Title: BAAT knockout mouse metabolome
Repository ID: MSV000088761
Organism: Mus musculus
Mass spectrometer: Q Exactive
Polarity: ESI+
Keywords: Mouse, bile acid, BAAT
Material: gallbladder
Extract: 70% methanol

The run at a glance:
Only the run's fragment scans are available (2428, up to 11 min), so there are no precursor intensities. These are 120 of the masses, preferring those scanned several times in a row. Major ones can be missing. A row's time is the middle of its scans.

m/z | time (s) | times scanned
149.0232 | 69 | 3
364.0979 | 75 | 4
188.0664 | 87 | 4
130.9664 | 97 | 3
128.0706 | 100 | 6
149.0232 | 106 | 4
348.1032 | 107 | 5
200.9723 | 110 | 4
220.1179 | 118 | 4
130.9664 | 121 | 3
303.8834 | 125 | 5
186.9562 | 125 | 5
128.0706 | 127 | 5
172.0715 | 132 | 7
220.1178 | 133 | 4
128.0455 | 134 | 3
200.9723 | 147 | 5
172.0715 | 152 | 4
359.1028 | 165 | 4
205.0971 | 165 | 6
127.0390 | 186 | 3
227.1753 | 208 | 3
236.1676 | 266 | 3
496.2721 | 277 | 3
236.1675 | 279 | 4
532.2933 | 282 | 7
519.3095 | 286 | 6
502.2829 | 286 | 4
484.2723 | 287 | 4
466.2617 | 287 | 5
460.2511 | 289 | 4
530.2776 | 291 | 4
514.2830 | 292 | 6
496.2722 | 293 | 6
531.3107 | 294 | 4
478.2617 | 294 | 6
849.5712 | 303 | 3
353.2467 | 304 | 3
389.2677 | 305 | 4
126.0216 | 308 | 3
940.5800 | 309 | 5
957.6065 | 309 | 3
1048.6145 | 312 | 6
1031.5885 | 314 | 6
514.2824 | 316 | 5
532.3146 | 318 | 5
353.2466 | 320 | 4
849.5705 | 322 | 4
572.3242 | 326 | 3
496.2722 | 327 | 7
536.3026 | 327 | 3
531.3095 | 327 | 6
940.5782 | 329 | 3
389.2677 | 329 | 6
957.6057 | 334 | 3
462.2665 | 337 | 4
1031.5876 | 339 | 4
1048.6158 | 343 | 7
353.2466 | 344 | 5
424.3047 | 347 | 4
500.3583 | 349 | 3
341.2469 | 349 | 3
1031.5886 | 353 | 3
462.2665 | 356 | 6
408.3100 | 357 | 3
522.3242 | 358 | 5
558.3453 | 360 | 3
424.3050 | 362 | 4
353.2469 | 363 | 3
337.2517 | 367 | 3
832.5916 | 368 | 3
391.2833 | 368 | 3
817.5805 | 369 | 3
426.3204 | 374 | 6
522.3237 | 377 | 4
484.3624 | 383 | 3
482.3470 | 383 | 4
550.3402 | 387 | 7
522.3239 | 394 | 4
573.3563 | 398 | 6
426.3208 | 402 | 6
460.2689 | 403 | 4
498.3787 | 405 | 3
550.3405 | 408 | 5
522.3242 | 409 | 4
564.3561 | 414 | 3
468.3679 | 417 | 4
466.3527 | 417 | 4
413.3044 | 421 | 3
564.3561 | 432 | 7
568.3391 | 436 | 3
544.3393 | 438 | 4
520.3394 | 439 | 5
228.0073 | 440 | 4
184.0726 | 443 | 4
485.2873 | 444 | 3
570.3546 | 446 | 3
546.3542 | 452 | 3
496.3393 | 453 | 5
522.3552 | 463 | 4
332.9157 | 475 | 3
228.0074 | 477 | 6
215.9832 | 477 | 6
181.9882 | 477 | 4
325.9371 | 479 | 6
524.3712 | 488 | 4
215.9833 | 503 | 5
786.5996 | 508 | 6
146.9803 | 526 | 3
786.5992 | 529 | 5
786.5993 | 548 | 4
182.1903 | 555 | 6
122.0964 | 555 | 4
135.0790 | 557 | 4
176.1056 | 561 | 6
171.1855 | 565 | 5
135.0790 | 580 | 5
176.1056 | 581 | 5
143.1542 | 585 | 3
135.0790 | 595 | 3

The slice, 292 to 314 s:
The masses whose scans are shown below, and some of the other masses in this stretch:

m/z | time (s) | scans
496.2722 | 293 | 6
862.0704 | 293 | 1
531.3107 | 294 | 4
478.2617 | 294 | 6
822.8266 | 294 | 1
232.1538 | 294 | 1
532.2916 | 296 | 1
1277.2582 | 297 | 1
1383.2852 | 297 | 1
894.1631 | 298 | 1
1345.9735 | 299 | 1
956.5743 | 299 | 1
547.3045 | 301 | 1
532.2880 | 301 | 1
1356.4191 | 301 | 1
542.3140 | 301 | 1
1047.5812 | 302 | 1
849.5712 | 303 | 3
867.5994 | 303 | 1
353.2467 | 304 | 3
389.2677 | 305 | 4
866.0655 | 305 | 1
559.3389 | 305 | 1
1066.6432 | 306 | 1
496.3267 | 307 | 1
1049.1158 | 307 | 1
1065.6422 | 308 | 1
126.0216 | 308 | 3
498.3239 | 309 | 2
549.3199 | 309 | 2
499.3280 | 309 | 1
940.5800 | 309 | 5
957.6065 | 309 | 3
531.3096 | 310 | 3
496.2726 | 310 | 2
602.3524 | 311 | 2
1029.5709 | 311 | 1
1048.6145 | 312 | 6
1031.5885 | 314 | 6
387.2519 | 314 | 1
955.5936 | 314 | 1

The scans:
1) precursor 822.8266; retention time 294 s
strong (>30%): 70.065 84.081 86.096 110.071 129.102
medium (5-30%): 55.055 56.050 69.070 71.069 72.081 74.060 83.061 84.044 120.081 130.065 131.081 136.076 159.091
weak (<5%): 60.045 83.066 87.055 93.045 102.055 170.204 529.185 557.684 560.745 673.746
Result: Fragments with one fitting formula: 159.091 C10H11N2+, 136.076 C8H10NO+, 131.081 C5H11N2O2+, 130.065 C9H8N+, 129.102 C6H13N2O+, 120.081 C8H10N+, 110.071 C5H8N3+, 86.096 C5H12N+, 84.081 C5H10N+, 84.044 C4H6NO+, 83.061 C4H7N2+, 74.060 C3H8NO+, 72.081 C4H10N+, 70.065 C4H8N+, 69.070 C5H9+, 56.050 C3H6N+, 55.055 C4H7+. Commonly read as 120.081 (phenylalanine immonium), 110.071 (histidine immonium), 86.096 (leucine or isoleucine immonium), though other structures fit. No formula scored well. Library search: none.

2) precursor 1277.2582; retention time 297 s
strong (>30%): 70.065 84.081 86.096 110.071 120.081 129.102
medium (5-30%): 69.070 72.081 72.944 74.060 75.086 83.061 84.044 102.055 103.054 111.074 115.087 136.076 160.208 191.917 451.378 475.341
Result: Fragments with one fitting formula: 136.076 C8H10NO+, 129.102 C6H13N2O+, 120.081 C8H10N+, 115.087 C5H11N2O+, 110.071 C5H8N3+, 103.054 C8H7+, 102.055 C4H8NO2+, 86.096 C5H12N+, 84.081 C5H10N+, 84.044 C4H6NO+, 83.061 C4H7N2+, 74.060 C3H8NO+, 72.081 C4H10N+, 70.065 C4H8N+, 69.070 C5H9+. Commonly read as 136.076 (tyrosine immonium), 120.081 (phenylalanine immonium), 110.071 (histidine immonium), though other structures fit. No formula scored well. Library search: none.

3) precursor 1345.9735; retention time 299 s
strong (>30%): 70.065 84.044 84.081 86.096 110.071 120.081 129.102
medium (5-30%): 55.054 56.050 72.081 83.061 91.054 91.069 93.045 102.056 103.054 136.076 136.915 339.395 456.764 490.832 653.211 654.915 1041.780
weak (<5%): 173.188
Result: Fragments with one fitting formula: 136.076 C8H10NO+, 129.102 C6H13N2O+, 120.081 C8H10N+, 110.071 C5H8N3+, 103.054 C8H7+, 93.045 C5H5N2+, 91.054 C7H7+, 86.096 C5H12N+, 84.081 C5H10N+, 84.044 C4H6NO+, 83.061 C4H7N2+, 72.081 C4H10N+, 70.065 C4H8N+, 56.050 C3H6N+, 55.054 C4H7+. Commonly read as 120.081 (phenylalanine immonium), 110.071 (histidine immonium), 86.096 (leucine or isoleucine immonium), though other structures fit. No formula scored well. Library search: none.

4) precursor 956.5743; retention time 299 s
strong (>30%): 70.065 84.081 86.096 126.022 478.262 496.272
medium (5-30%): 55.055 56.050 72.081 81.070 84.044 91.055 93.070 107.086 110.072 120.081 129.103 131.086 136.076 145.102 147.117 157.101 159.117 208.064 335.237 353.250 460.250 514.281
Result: Fragments with one fitting formula: 159.117 C12H15+, 157.101 C12H13+, 147.117 C11H15+, 136.076 C8H10NO+, 131.086 C10H11+, 129.103 C6H13N2O+, 120.081 C8H10N+, 107.086 C8H11+, 93.070 C7H9+, 91.055 C7H7+, 86.096 C5H12N+, 84.081 C5H10N+, 84.044 C4H6NO+, 81.070 C6H9+, 72.081 C4H10N+, 70.065 C4H8N+, 56.050 C3H6N+, 55.055 C4H7+. Commonly read as 120.081 (phenylalanine immonium), 86.096 (leucine or isoleucine immonium), 84.081 (lysine or pipecolate immonium), though other structures fit. No formula scored well. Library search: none.

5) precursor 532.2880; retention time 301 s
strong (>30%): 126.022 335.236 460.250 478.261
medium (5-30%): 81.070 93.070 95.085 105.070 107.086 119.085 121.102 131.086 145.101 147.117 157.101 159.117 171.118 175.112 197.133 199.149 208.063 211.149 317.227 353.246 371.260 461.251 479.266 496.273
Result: Fragments with one fitting formula: 159.117 C12H15+, 157.101 C12H13+, 147.117 C11H15+, 145.101 C11H13+, 131.086 C10H11+, 121.102 C9H13+, 119.085 C9H11+, 107.086 C8H11+, 105.070 C8H9+, 95.085 C7H11+, 93.070 C7H9+, 81.070 C6H9+. No formula scored well. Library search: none.

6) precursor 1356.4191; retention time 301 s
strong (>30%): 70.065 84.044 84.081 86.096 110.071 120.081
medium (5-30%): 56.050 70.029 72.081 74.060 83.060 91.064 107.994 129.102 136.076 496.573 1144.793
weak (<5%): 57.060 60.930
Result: Fragments with one fitting formula: 136.076 C8H10NO+, 129.102 C6H13N2O+, 120.081 C8H10N+, 110.071 C5H8N3+, 86.096 C5H12N+, 84.081 C5H10N+, 84.044 C4H6NO+, 83.060 C4H7N2+, 74.060 C3H8NO+, 72.081 C4H10N+, 70.065 C4H8N+, 70.029 C3H4NO+, 56.050 C3H6N+. Commonly read as 136.076 (tyrosine immonium), 120.081 (phenylalanine immonium), 110.071 (histidine immonium), though other structures fit. No formula scored well. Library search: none.

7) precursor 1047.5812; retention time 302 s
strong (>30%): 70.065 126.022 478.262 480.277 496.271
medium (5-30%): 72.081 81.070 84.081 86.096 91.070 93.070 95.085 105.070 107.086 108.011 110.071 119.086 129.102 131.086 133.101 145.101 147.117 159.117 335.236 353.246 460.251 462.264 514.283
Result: Fragments with one fitting formula: 159.117 C12H15+, 147.117 C11H15+, 145.101 C11H13+, 133.101 C10H13+, 131.086 C10H11+, 129.102 C6H13N2O+, 119.086 C9H11+, 110.071 C5H8N3+, 107.086 C8H11+, 105.070 C8H9+, 95.085 C7H11+, 93.070 C7H9+, 86.096 C5H12N+, 84.081 C5H10N+, 81.070 C6H9+, 72.081 C4H10N+, 70.065 C4H8N+. Commonly read as 86.096 (leucine or isoleucine immonium), 84.081 (lysine or pipecolate immonium), 70.065 (proline immonium), though other structures fit. No formula scored well. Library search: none.

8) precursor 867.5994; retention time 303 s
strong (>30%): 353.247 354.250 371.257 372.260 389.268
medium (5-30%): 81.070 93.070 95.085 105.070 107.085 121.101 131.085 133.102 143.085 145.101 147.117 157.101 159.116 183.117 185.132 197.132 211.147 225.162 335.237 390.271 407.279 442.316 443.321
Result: Fragments with one fitting formula: 159.116 C12H15+, 157.101 C12H13+, 147.117 C11H15+, 145.101 C11H13+, 143.085 C11H11+, 133.102 C10H13+, 131.085 C10H11+, 121.101 C9H13+, 107.085 C8H11+, 105.070 C8H9+, 95.085 C7H11+, 93.070 C7H9+, 81.070 C6H9+. No formula scored well. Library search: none.

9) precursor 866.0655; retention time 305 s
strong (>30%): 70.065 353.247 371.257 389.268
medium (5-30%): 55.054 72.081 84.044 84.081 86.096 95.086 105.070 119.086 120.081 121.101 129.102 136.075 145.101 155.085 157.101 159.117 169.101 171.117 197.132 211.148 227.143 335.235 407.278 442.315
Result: Fragments with one fitting formula: 171.117 C13H15+, 169.101 C13H13+, 159.117 C12H15+, 157.101 C12H13+, 155.085 C12H11+, 145.101 C11H13+, 129.102 C6H13N2O+, 121.101 C9H13+, 120.081 C8H10N+, 119.086 C9H11+, 105.070 C8H9+, 95.086 C7H11+, 86.096 C5H12N+, 84.081 C5H10N+, 84.044 C4H6NO+, 72.081 C4H10N+, 70.065 C4H8N+, 55.054 C4H7+. Commonly read as 86.096 (leucine or isoleucine immonium), 84.081 (lysine or pipecolate immonium), 70.065 (proline immonium), though other structures fit. No formula scored well. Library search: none.

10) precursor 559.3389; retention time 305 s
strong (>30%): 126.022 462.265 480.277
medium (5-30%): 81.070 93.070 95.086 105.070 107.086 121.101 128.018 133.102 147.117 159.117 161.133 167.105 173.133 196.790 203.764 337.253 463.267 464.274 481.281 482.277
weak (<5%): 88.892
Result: Fragments with one fitting formula: 173.133 C13H17+, 161.133 C12H17+, 159.117 C12H15+, 147.117 C11H15+, 133.102 C10H13+, 121.101 C9H13+, 107.086 C8H11+, 105.070 C8H9+, 95.086 C7H11+, 93.070 C7H9+, 81.070 C6H9+. No formula scored well. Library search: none.

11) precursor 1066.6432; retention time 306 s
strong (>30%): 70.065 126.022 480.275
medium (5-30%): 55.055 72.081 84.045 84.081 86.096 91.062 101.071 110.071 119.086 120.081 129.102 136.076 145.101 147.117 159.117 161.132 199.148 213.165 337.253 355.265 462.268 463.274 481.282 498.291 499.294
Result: Fragments with one fitting formula: 161.132 C12H17+, 159.117 C12H15+, 147.117 C11H15+, 145.101 C11H13+, 136.076 C8H10NO+, 129.102 C6H13N2O+, 120.081 C8H10N+, 119.086 C9H11+, 101.071 C4H9N2O+, 86.096 C5H12N+, 84.081 C5H10N+, 84.045 C4H6NO+, 72.081 C4H10N+, 70.065 C4H8N+, 55.055 C4H7+. Commonly read as 86.096 (leucine or isoleucine immonium), 84.081 (lysine or pipecolate immonium), 70.065 (proline immonium), though other structures fit. No formula scored well. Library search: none.

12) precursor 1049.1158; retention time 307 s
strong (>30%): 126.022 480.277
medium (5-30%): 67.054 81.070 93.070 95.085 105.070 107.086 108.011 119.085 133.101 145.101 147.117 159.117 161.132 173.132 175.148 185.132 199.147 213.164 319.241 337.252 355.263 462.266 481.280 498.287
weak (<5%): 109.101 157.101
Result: Fragments with one fitting formula: 173.132 C13H17+, 161.132 C12H17+, 159.117 C12H15+, 147.117 C11H15+, 145.101 C11H13+, 133.101 C10H13+, 119.085 C9H11+, 107.086 C8H11+, 105.070 C8H9+, 95.085 C7H11+, 93.070 C7H9+, 81.070 C6H9+, 67.054 C5H7+. No formula scored well. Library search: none.

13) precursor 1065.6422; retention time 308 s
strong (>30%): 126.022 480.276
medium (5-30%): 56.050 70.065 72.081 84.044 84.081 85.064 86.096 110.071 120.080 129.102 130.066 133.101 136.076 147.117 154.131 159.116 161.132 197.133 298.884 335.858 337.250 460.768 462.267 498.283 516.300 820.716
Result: Fragments with one fitting formula: 161.132 C12H17+, 159.116 C12H15+, 147.117 C11H15+, 136.076 C8H10NO+, 133.101 C10H13+, 130.066 C9H8N+, 129.102 C6H13N2O+, 120.080 C8H10N+, 110.071 C5H8N3+, 86.096 C5H12N+, 84.081 C5H10N+, 84.044 C4H6NO+, 72.081 C4H10N+, 70.065 C4H8N+, 56.050 C3H6N+. Commonly read as 86.096 (leucine or isoleucine immonium), 84.081 (lysine or pipecolate immonium), 70.065 (proline immonium), though other structures fit. No formula scored well. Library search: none.

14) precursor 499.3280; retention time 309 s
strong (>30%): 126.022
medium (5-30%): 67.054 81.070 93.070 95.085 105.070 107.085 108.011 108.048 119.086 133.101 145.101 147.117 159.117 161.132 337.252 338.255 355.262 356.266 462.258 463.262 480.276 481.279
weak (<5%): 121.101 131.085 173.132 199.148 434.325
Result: Ion C27H48NO5S+, likely [M+H]+ of C27H47NO5S; structure open. What was isolated is the M+1 isotope of that ion.

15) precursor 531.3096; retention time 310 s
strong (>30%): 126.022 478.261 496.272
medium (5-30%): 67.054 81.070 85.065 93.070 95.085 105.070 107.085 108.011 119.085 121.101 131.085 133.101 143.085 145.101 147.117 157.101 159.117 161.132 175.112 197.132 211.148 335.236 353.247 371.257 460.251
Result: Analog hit: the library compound | CC(CCC(=O)O)C1CCC2C3C(O)CC4CC(NCCS(=O)(=O)O)CCC4(C)C3CCC12C | [M+NH4]+ | delta +13.9793 | +O -H2. Likely C26H43NO7S, observed as [M+NH4]+. Probably CH2 oxidized to a carbonyl; the site is not known. Treat the relationship as a lead only.
Fragment ions:
  81.070 = C6H9+
  93.070 = C7H9+
  95.085 = C7H11+
  105.070 = C8H9+
  107.085 = C8H11+
  108.011 = C2H6NO2S+
  119.085 = C9H11+
  121.101 = C9H13+
  126.022 = C2H8NO3S+
  131.085 = C10H11+
  133.101 = C10H13+
  143.085 = C11H11+
  145.101 = C11H13+
  147.117 = C11H15+
  159.117 = C12H15+
  161.132 = C12H17+
  175.112 = C12H15O+
  211.148 = C16H19+
  371.257 = C24H35O3+
  460.251 = C26H38NO4S+
  478.261 = C26H40NO5S+
  496.272 = C26H42NO6S+

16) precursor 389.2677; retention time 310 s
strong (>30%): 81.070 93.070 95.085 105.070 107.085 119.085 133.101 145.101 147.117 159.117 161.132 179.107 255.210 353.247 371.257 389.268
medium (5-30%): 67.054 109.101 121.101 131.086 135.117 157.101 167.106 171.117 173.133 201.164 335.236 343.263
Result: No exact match. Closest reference: cholic acid, CC(CCC(=O)O)C1CCC2C3C(O)CC4CC(O)CCC4(C)C3CC(O)C12C ([M+H-H2O]+ 391.2843), shifted by -2.0157 (-H2). That gives C24H37O4+. The link is tentative.
Fragment ions:
  67.054 = C5H7+
  81.070 = C6H9+
  93.070 = C7H9+
  95.085 = C7H11+
  105.070 = C8H9+
  107.085 = C8H11+
  109.101 = C8H13+
  119.085 = C9H11+
  121.101 = C9H13+
  131.086 = C10H11+
  133.101 = C10H13+
  135.117 = C10H15+
  145.101 = C11H13+
  147.117 = C11H15+
  157.101 = C12H13+
  159.117 = C12H15+
  161.132 = C12H17+
  171.117 = C13H15+
  173.133 = C13H17+
  201.164 = C15H21+
  335.236 = C24H31O+
  353.247 = C24H33O2+
  371.257 = C24H35O3+
  389.268 = precursor

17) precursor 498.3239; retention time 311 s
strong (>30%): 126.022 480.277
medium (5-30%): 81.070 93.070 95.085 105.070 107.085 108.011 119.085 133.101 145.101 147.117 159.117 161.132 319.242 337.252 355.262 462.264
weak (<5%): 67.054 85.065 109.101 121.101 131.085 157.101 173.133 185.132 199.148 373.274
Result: Ion formula probably C27H48NO5S+.
Ranked candidates for C27H47NO5S [M+H]+:
  CC(CCC(=O)NCCS(=O)(=O)O)C1CCC2C3CC(C)C4CC(O)CCC4(C)C3CCC12C, p=0.05
  CC1CCC2(C)C(C1)CC(O)C1C2CCC2(C)C(C(C)CCC(=O)NCCS(=O)(=O)O)CCC12, p=0.04
  COC1CCC2(C)C(CCC3C2CCC2(C)C(C(C)CCC(=O)NCCS(=O)(=O)O)CCC32)C1 (in silico), p=0.04
  CC1CC2CC(O)CCC2(C)C2CCC3(C)C(C(C)CCC(=O)NCCS(=O)(=O)O)CCC3C12 (in silico), p=0.04
  CC(CCC(=O)NCCS(=O)(=O)O)C1CCC2C1(C)CCC1C3(C)CCCCC3CC(O)C12C, p=0.04
  none of these, p=0.79
Fragment ions:
  67.054 = C5H7+
  81.070 = C6H9+
  93.070 = C7H9+
  95.085 = C7H11+
  105.070 = C8H9+
  107.085 = C8H11+
  108.011 = C2H6NO2S+
  119.085 = C9H11+
  126.022 = C2H8NO3S+
  133.101 = C10H13+
  145.101 = C11H13+
  147.117 = C11H15+
  157.101 = C12H13+
  159.117 = C12H15+
  161.132 = C12H17+
  185.132 = C14H17+
  199.148 = C15H19+
  319.242 = C24H31+
  337.252 = C24H33O+
  355.262 = C24H35O2+

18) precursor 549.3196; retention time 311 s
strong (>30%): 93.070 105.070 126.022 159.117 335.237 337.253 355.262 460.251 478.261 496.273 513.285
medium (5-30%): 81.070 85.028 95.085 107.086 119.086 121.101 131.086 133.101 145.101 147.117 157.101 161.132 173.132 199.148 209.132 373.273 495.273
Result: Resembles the [M+NH4]+ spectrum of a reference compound (CC(CCC(=O)O)C1CCC2C3C(O)CC4CC(NCCS(=O)(=O)O)CCC4(C)C3CC(O)C12C, m/z 533.3255); the precursor differs by +O. So [M+NH4]+ of C26H45NO8S. The link is tentative.
Fragment ions:
  81.070 = C6H9+
  93.070 = C7H9+
  95.085 = C7H11+
  105.070 = C8H9+
  107.086 = C8H11+
  119.086 = C9H11+
  121.101 = C9H13+
  126.022 = C2H8NO3S+
  131.086 = C10H11+
  133.101 = C10H13+
  145.101 = C11H13+
  147.117 = C11H15+
  157.101 = C12H13+
  159.117 = C12H15+
  161.132 = C12H17+
  173.132 = C13H17+
  199.148 = C15H19+
  337.253 = C24H33O+
  355.262 = C24H35O2+
  460.251 = C26H38NO4S+
  478.261 = C26H40NO5S+
  496.273 = C26H42NO6S+

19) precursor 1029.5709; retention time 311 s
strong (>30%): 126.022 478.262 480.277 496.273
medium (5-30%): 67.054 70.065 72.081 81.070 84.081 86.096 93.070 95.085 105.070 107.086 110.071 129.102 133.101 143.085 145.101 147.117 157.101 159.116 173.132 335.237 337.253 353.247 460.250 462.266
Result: Fragments with one fitting formula: 173.132 C13H17+, 159.116 C12H15+, 157.101 C12H13+, 147.117 C11H15+, 145.101 C11H13+, 143.085 C11H11+, 133.101 C10H13+, 129.102 C6H13N2O+, 110.071 C5H8N3+, 107.086 C8H11+, 105.070 C8H9+, 95.085 C7H11+, 93.070 C7H9+, 86.096 C5H12N+, 84.081 C5H10N+, 81.070 C6H9+, 72.081 C4H10N+, 70.065 C4H8N+, 67.054 C5H7+. Commonly read as 70.065 (proline immonium), though other structures fit. No formula scored well. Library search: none.

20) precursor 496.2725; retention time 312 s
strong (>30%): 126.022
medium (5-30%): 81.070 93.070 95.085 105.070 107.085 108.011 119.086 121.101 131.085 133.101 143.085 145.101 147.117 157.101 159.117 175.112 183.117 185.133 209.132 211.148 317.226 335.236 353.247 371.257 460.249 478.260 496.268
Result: Elutes with scan 15, and together they fit one molecule, C26H43NO7S, as [M+NH4]+ there and [M+H-H2O]+ here. The ion is then C26H42NO6S+.
Fragment ions:
  81.070 = C6H9+
  93.070 = C7H9+
  95.085 = C7H11+
  105.070 = C8H9+
  107.085 = C8H11+
  108.011 = C2H6NO2S+
  119.086 = C9H11+
  121.101 = C9H13+
  126.022 = C2H8NO3S+
  131.085 = C10H11+
  133.101 = C10H13+
  143.085 = C11H11+
  145.101 = C11H13+
  147.117 = C11H15+
  157.101 = C12H13+
  159.117 = C12H15+
  175.112 = C12H15O+
  183.117 = C14H15+
  185.133 = C14H17+
  209.132 = C16H17+
  211.148 = C16H19+
  317.226 = C24H29+
  335.236 = C24H31O+
  353.247 = C24H33O2+
  371.257 = C24H35O3+
  478.260 = C26H40NO5S+
  496.268 = precursor

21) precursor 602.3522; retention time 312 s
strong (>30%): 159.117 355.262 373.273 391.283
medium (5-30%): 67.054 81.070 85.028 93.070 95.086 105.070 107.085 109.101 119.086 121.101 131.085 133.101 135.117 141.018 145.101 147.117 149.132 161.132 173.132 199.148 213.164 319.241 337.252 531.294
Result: The ion is C30H52NO11+. Likely class: Steroids and steroid derivatives.
Fragment ions:
  67.054 = C5H7+
  81.070 = C6H9+
  85.028 = C4H5O2+
  93.070 = C7H9+
  95.086 = C7H11+
  105.070 = C8H9+
  107.085 = C8H11+
  109.101 = C8H13+
  119.086 = C9H11+
  121.101 = C9H13+
  131.085 = C10H11+
  133.101 = C10H13+
  135.117 = C10H15+
  141.018 = C6H5O4+
  145.101 = C11H13+
  147.117 = C11H15+
  149.132 = C11H17+
  159.117 = C12H15+
  161.132 = C12H17+
  173.132 = C13H17+
  199.148 = C15H19+
  213.164 = C16H21+
  319.241 = C24H31+
  373.273 = C24H37O3+
  391.283 = C24H39O4+
  531.294 = C30H43O8+

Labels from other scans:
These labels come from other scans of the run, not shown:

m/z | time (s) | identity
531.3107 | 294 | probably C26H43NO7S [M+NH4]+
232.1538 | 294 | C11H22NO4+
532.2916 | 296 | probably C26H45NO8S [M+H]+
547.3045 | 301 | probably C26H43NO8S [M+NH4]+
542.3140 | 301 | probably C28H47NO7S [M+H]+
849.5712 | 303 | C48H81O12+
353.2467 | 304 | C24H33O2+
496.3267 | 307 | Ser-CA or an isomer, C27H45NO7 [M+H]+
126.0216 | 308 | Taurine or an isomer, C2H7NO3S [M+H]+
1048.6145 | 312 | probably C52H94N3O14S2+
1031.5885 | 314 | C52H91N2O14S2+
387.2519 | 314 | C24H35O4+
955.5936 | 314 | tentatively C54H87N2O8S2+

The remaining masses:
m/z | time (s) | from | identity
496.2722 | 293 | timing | probably [M+H-H2O]+ of the molecule that gives 531.3107 (C26H43NO7S)
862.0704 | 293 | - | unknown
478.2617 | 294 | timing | probably [M+H-2H2O]+ of the molecule that gives 531.3107 (C26H43NO7S)
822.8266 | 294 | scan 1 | unknown
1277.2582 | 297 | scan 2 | unknown
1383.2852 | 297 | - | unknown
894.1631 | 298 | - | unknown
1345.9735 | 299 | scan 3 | unknown
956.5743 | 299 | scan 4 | unknown
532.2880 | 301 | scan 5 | unknown
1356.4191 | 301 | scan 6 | unknown
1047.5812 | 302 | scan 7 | unknown
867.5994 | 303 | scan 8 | unknown
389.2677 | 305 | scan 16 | C24H37O4+
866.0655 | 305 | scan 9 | unknown
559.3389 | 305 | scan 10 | unknown
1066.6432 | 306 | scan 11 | unknown
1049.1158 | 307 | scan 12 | unknown
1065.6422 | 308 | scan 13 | unknown
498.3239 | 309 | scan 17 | tentatively C27H48NO5S+
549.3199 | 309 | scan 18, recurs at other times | probably C26H45NO8S [M+NH4]+ (perhaps background, or a peak's tail)
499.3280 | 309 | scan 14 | perhaps an isotope peak of C27H48NO5S+
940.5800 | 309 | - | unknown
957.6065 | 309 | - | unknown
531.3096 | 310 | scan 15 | probably C26H43NO7S [M+NH4]+
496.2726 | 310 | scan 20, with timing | probably [M+H-H2O]+ of the molecule that gives 531.3096 (C26H43NO7S)
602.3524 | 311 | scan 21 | C30H52NO11+
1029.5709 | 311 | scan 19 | unknown

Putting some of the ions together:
- At 294 s, 3 masses probably come from one molecule, C26H43NO7S: 531.3107 [M+NH4]+, 496.2722 [M+H-H2O]+ and 478.2617 [M+H-2H2O]+.
- At 310 s, 2 masses probably come from one molecule, C26H43NO7S: 531.3096 [M+NH4]+ and 496.2726 [M+H-H2O]+.